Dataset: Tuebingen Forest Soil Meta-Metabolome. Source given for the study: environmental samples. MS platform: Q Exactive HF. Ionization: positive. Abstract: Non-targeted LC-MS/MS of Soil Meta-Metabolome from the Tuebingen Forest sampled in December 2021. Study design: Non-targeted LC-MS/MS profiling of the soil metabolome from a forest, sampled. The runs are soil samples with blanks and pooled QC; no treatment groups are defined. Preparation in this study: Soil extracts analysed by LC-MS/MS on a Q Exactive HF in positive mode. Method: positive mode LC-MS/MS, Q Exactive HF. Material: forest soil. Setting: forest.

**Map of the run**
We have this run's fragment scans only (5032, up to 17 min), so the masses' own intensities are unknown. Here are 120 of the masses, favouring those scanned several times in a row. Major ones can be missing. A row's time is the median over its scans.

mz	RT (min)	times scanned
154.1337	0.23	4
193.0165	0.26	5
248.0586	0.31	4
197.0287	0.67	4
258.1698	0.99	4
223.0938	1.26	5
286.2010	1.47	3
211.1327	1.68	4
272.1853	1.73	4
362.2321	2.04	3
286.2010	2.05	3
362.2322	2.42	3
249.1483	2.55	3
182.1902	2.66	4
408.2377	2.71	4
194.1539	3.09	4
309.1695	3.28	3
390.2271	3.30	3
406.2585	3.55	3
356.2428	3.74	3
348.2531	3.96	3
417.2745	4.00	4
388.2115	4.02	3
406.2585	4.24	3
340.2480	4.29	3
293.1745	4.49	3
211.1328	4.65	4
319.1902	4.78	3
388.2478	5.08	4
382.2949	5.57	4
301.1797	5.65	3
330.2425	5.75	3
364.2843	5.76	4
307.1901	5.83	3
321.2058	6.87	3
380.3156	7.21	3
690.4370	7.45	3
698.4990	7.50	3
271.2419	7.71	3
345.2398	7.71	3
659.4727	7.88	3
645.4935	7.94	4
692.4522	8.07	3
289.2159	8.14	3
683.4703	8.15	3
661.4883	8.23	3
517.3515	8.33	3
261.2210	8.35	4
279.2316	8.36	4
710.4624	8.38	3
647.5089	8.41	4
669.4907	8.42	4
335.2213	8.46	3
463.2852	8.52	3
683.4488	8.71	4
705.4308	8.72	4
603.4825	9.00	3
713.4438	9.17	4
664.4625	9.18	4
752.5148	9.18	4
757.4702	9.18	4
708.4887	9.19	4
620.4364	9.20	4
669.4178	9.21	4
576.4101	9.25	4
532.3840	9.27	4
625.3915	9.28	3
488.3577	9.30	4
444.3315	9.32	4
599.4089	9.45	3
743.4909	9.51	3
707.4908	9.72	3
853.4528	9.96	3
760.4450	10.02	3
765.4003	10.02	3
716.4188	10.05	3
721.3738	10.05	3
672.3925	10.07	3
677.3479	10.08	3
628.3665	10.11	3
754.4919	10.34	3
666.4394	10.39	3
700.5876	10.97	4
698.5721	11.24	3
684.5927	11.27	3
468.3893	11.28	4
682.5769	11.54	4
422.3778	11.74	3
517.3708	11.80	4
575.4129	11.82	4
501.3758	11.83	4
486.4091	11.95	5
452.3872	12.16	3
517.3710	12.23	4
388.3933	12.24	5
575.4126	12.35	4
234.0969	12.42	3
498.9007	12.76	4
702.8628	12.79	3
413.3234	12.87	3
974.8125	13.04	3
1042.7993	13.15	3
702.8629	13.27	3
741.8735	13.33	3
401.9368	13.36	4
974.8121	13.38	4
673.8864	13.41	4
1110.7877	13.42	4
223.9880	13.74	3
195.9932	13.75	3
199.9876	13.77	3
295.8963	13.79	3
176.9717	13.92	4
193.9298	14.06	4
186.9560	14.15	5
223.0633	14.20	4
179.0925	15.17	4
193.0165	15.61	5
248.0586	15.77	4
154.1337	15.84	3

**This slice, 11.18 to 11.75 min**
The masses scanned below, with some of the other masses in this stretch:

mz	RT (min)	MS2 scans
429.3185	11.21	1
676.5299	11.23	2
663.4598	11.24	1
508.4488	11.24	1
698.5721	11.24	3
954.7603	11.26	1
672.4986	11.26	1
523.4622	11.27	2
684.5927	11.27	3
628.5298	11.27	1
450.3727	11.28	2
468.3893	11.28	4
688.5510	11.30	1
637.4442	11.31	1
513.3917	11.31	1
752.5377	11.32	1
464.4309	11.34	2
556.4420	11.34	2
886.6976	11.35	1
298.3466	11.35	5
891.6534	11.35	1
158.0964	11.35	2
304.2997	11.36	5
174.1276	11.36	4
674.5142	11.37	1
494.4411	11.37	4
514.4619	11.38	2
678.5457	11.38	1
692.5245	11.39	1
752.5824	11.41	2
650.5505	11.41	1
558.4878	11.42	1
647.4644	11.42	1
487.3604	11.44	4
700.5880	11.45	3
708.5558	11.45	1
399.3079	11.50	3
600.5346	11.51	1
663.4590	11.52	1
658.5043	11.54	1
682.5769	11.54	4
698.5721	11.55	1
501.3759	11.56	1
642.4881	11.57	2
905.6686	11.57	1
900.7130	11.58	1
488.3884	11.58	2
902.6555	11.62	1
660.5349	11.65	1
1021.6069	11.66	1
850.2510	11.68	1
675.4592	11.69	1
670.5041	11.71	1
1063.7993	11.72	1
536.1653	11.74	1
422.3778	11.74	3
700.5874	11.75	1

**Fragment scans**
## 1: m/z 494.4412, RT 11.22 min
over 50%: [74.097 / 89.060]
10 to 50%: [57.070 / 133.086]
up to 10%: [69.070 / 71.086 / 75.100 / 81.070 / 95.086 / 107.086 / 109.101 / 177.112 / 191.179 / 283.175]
Best ion formula, uncertain: C27H60NO6+. (p = 0.81).
Fragment ions: 109.101 C8H13+; 71.086 C5H11+; 69.070 C5H9+; 57.070 C4H9+

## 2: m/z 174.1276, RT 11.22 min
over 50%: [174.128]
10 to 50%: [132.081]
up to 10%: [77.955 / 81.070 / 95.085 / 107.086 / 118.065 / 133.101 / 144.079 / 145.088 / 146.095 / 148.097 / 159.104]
Likely 2,2,4-Trimethyl-1,2-dihydroquinoline, CC1=CC(C)(C)Nc2ccccc21 (C12H15N, [M+H]+). (p = 0.76). Class: Quinolines and derivatives.
Chance of each structure for C12H15N [M+H]+: 2,2,4-Trimethyl-1,2-dihydroquinoline, CC1=CC(C)(C)Nc2ccccc21 76%; other 24%
Fragment ions: 174.128 C12H16N+ precursor; 159.104 C11H13N+•; 132.081 C9H10N+; 118.065 C8H8N+; 107.086 C8H11+; 95.085 C7H11+; 81.070 C6H9+

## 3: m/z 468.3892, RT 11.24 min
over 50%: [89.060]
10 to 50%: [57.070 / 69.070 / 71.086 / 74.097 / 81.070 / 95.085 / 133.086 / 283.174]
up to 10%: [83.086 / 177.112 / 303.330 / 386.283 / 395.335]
Best ion formula, uncertain: C24H54NO7+. (p = 0.77). Class: Organooxygen compounds.
Fragment ions: 95.085 C7H11+; 83.086 C6H11+; 81.070 C6H9+; 71.086 C5H11+; 69.070 C5H9+; 57.070 C4H9+

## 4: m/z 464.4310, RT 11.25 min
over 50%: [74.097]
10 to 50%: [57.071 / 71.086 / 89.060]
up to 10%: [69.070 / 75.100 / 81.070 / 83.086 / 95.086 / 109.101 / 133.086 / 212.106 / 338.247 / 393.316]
Best ion formula, uncertain: C26H58NO5+. Another ion of the same compound would help confirm this. (p = 0.53).
Fragment ions: 109.101 C8H13+; 95.086 C7H11+; 83.086 C6H11+; 81.070 C6H9+; 71.086 C5H11+; 69.070 C5H9+; 57.071 C4H9+

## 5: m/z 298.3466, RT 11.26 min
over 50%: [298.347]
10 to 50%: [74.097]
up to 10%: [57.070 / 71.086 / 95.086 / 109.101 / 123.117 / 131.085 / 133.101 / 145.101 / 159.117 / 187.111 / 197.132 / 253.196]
Ion formula C20H44N+; adduct and structure open.

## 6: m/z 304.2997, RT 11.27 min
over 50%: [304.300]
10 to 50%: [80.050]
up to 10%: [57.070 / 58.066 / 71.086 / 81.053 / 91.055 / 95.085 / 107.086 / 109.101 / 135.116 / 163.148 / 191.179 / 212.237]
Tentatively Benzododecinium, CCCCCCCCCCCC[N+](C)(C)Cc1ccccc1 or a related isomer (C21H38N, [M]+). (p = 0.67).
Fragment ions: 304.300 C21H38N+ precursor; 212.237 C14H30N+; 191.179 C14H23+; 109.101 C8H13+; 107.086 C8H11+; 95.085 C7H11+; 91.055 C7H7+; 80.050 C5H6N+; 71.086 C5H11+; 58.066 C3H8N+; 57.070 C4H9+

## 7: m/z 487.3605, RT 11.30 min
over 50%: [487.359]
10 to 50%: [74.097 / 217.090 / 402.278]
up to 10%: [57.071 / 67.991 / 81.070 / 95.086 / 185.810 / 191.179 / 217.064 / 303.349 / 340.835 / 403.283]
Ion formula C25H52NaO7+; adduct and structure open. Another ion of the same compound would help confirm this.

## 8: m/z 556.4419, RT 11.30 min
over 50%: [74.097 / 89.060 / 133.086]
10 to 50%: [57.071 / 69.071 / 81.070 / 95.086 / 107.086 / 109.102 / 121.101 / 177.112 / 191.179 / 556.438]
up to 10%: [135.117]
Best ion formula, uncertain: C28H62NO9+. (p = 0.85).
Fragment ions: 556.438 C28H62NO9+ precursor; 191.179 C14H23+; 177.112 C8H17O4+; 109.102 C8H13+; 107.086 C8H11+; 95.086 C7H11+; 89.060 C4H9O2+; 81.070 C6H9+; 69.071 C5H9+; 57.071 C4H9+

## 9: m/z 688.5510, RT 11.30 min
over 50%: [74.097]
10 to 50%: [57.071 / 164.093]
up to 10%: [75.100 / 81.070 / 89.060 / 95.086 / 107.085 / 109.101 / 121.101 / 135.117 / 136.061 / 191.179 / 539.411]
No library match. No formula scored well. Small ions: 164.093 C7H10N5+, 95.086 C7H11+, 89.060 C4H9O2+.

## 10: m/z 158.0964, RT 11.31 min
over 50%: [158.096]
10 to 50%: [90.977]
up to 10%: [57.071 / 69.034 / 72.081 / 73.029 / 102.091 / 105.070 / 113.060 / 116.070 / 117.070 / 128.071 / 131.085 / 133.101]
Best ion formula, uncertain: C11H12N+. May be an in-source fragment.

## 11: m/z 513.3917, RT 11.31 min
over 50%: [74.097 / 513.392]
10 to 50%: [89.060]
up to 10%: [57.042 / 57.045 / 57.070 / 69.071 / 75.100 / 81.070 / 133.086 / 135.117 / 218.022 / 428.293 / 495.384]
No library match. No formula scored well. Small ions: 89.060 C4H9O2+. Often a marker: 89.060 (polyethylene glycol unit); isomers are possible.

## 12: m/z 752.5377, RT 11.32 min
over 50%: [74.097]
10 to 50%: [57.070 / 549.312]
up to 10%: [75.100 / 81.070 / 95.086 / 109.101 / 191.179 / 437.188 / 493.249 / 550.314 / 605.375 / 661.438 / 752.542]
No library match. No formula scored well. Small ions: 95.086 C7H11+, 81.070 C6H9+, 74.097 C4H12N+.

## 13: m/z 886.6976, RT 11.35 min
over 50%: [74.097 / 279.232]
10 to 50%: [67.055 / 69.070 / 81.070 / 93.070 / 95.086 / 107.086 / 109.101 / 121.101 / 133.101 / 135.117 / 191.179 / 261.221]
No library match. No formula scored well. Small ions: 109.101 C8H13+, 107.086 C8H11+, 95.086 C7H11+, 93.070 C7H9+, 81.070 C6H9+, 74.097 C4H12N+, 69.070 C5H9+, 67.055 C5H7+.

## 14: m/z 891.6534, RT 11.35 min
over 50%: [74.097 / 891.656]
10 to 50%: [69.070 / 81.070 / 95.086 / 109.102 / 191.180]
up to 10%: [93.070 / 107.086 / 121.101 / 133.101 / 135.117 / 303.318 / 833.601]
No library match. No formula scored well. Small ions: 109.102 C8H13+, 107.086 C8H11+, 95.086 C7H11+, 93.070 C7H9+, 81.070 C6H9+, 74.097 C4H12N+.

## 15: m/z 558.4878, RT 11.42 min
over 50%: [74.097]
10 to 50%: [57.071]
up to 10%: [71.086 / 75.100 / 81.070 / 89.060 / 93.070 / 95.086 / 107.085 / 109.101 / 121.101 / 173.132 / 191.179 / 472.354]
Best ion formula, uncertain: C36H64NO3+. (p = 0.51).
Fragment ions: 191.179 C14H23+; 95.086 C7H11+; 74.097 C4H12N+; 57.071 C4H9+

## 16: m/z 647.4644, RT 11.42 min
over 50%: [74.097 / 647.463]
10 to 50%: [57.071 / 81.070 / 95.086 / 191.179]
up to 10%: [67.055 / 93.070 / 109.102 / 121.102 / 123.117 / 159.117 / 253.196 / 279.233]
Ion formula C40H64NaO5+; adduct and structure open. Another ion of the same compound would help confirm this.

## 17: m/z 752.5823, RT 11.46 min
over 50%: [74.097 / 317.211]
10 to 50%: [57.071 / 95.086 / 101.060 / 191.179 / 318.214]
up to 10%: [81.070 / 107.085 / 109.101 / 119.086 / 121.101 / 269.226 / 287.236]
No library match. Ranked ion formulas (unconfirmed): C47H78NO6+, score 0.64. Under C47H78NO6+: fragments: 317.211 C20H29O3+, 287.236 C20H31O+, 191.179 C14H23+, 119.086 C9H11+, 109.101 C8H13+, 107.085 C8H11+, 101.060 C5H9O2+, 95.086 C7H11+, 81.070 C6H9+, 57.071 C4H9+.

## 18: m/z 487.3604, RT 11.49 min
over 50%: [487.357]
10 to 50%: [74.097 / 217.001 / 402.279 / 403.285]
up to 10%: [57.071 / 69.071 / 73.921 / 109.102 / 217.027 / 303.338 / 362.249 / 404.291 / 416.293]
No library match. No formula scored well. Small ions: 109.102 C8H13+, 74.097 C4H12N+.

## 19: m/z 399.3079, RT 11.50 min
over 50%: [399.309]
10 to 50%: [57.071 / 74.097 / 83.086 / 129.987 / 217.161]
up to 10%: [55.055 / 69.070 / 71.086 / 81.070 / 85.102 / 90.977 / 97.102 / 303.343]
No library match. No formula scored well. Small ions: 97.102 C7H13+, 83.086 C6H11+, 81.070 C6H9+, 71.086 C5H11+, 69.070 C5H9+.

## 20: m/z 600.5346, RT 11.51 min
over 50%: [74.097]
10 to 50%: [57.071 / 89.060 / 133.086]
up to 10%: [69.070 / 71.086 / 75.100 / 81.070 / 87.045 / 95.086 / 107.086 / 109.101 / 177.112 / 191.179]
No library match. No formula scored well. Small ions: 109.101 C8H13+, 107.086 C8H11+, 95.086 C7H11+, 89.060 C4H9O2+, 81.070 C6H9+, 74.097 C4H12N+, 71.086 C5H11+. Often a marker: 89.060 (polyethylene glycol unit); isomers are possible.

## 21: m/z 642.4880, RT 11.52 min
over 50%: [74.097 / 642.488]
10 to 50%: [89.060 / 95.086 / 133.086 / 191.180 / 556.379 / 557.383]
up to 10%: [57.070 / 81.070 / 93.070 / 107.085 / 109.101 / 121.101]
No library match. No formula scored well. Small ions: 109.101 C8H13+, 107.085 C8H11+, 95.086 C7H11+, 93.070 C7H9+, 89.060 C4H9O2+, 81.070 C6H9+, 74.097 C4H12N+. Often a marker: 89.060 (polyethylene glycol unit); isomers are possible.

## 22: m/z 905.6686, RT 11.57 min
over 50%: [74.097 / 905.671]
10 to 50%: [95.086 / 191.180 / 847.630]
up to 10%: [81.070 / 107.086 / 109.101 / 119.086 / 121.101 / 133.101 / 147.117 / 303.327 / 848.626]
Best ion formula, uncertain: C51H94NaO11+. Another ion of the same compound would help confirm this.

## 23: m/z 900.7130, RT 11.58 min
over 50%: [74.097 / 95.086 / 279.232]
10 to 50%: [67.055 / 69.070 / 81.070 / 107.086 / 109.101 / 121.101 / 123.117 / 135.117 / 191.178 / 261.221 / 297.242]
Best ion formula, uncertain: C51H98NO11+. (p = 0.75).
Fragment ions: 279.232 C18H31O2+; 261.221 C18H29O+; 109.101 C8H13+; 107.086 C8H11+; 95.086 C7H11+; 81.070 C6H9+; 69.070 C5H9+; 67.055 C5H7+

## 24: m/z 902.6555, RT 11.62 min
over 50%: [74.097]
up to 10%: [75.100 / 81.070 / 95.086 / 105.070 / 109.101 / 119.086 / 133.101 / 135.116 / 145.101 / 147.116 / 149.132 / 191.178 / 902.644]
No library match. No formula scored well. Small ions: 95.086 C7H11+, 81.070 C6H9+, 74.097 C4H12N+.

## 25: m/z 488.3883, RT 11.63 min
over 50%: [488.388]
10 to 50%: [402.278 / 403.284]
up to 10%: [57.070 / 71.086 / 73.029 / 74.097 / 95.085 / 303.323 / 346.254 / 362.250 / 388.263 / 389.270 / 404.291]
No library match. No formula scored well. Small ions: 95.085 C7H11+, 73.029 C3H5O2+, 71.086 C5H11+.

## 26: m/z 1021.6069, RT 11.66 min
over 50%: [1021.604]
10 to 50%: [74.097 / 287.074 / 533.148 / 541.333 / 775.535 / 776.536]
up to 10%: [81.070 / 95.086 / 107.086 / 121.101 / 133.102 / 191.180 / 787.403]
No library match. No formula scored well. Small ions: 107.086 C8H11+, 95.086 C7H11+, 81.070 C6H9+, 74.097 C4H12N+.

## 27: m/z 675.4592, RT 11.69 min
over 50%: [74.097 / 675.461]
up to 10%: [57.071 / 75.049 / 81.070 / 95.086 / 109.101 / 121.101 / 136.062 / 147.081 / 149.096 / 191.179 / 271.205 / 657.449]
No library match. Ranked ion formulas (unconfirmed): C38H63N2O8+, score 0.23; C39H59N6O4+, score 0.09. Small ions: 136.062 C5H6N5+, 109.101 C8H13+, 95.086 C7H11+, 74.097 C4H12N+.

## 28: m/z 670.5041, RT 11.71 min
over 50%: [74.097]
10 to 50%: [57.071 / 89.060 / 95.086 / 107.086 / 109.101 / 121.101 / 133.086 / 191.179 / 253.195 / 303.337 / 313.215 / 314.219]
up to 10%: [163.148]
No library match. No formula scored well. Small ions: 163.148 C12H19+, 109.101 C8H13+, 107.086 C8H11+, 89.060 C4H9O2+, 74.097 C4H12N+. Often a marker: 89.060 (polyethylene glycol unit); isomers are possible.

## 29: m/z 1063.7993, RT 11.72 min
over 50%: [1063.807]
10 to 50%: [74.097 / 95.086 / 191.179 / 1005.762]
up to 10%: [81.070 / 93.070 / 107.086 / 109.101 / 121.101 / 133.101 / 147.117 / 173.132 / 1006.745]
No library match. No formula scored well. Small ions: 109.101 C8H13+, 107.086 C8H11+, 95.086 C7H11+, 93.070 C7H9+, 81.070 C6H9+, 74.097 C4H12N+.

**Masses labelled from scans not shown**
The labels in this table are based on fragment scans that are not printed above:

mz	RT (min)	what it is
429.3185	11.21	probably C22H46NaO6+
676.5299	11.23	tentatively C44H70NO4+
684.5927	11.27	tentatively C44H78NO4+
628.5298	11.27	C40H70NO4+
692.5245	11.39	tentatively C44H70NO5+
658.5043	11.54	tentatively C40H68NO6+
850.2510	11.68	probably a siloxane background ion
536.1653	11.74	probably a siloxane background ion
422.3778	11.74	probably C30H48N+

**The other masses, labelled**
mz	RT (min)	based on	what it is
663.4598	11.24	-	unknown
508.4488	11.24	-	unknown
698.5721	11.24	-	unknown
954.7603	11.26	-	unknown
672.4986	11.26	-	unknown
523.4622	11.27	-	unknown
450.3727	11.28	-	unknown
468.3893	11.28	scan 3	tentatively C24H54NO7+
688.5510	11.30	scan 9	unknown
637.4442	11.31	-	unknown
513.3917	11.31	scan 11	unknown
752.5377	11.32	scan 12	unknown
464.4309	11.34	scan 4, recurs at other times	tentatively C26H58NO5+ (perhaps background, or a peak's tail)
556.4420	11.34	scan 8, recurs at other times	tentatively C28H62NO9+ (perhaps background, or a peak's tail)
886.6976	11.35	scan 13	unknown
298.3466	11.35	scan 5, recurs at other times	probably C20H44N+ (perhaps background, or a peak's tail)
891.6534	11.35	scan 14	unknown
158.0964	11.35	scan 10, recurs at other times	tentatively C11H12N+ (perhaps background, or a peak's tail)
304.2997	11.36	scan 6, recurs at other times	tentatively Benzododecinium or an isomer, C21H38N [M]+, usually a lab contaminant (perhaps background, or a peak's tail)
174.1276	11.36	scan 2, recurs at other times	likely 2,2,4-Trimethyl-1,2-dihydroquinoline, C12H15N [M+H]+, usually a lab contaminant (perhaps background, or a peak's tail)
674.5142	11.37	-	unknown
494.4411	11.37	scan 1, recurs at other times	tentatively C27H60NO6+ (perhaps background, or a peak's tail)
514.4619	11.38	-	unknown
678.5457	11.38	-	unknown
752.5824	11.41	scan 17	unknown
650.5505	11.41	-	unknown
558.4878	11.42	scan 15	tentatively C36H64NO3+
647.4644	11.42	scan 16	probably C40H64NaO5+
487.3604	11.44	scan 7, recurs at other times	probably C25H52NaO7+ (perhaps background, or a peak's tail)
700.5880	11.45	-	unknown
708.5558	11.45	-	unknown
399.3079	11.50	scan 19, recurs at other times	unknown (perhaps background, or a peak's tail)
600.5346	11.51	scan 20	unknown
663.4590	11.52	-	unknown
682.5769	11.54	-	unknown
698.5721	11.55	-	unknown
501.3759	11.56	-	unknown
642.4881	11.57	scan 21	unknown
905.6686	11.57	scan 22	tentatively C51H94NaO11+
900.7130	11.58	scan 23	tentatively C51H98NO11+
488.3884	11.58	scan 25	unknown
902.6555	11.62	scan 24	unknown
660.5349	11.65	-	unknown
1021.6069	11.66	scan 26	unknown
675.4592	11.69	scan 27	unknown
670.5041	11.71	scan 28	unknown
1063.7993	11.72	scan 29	unknown
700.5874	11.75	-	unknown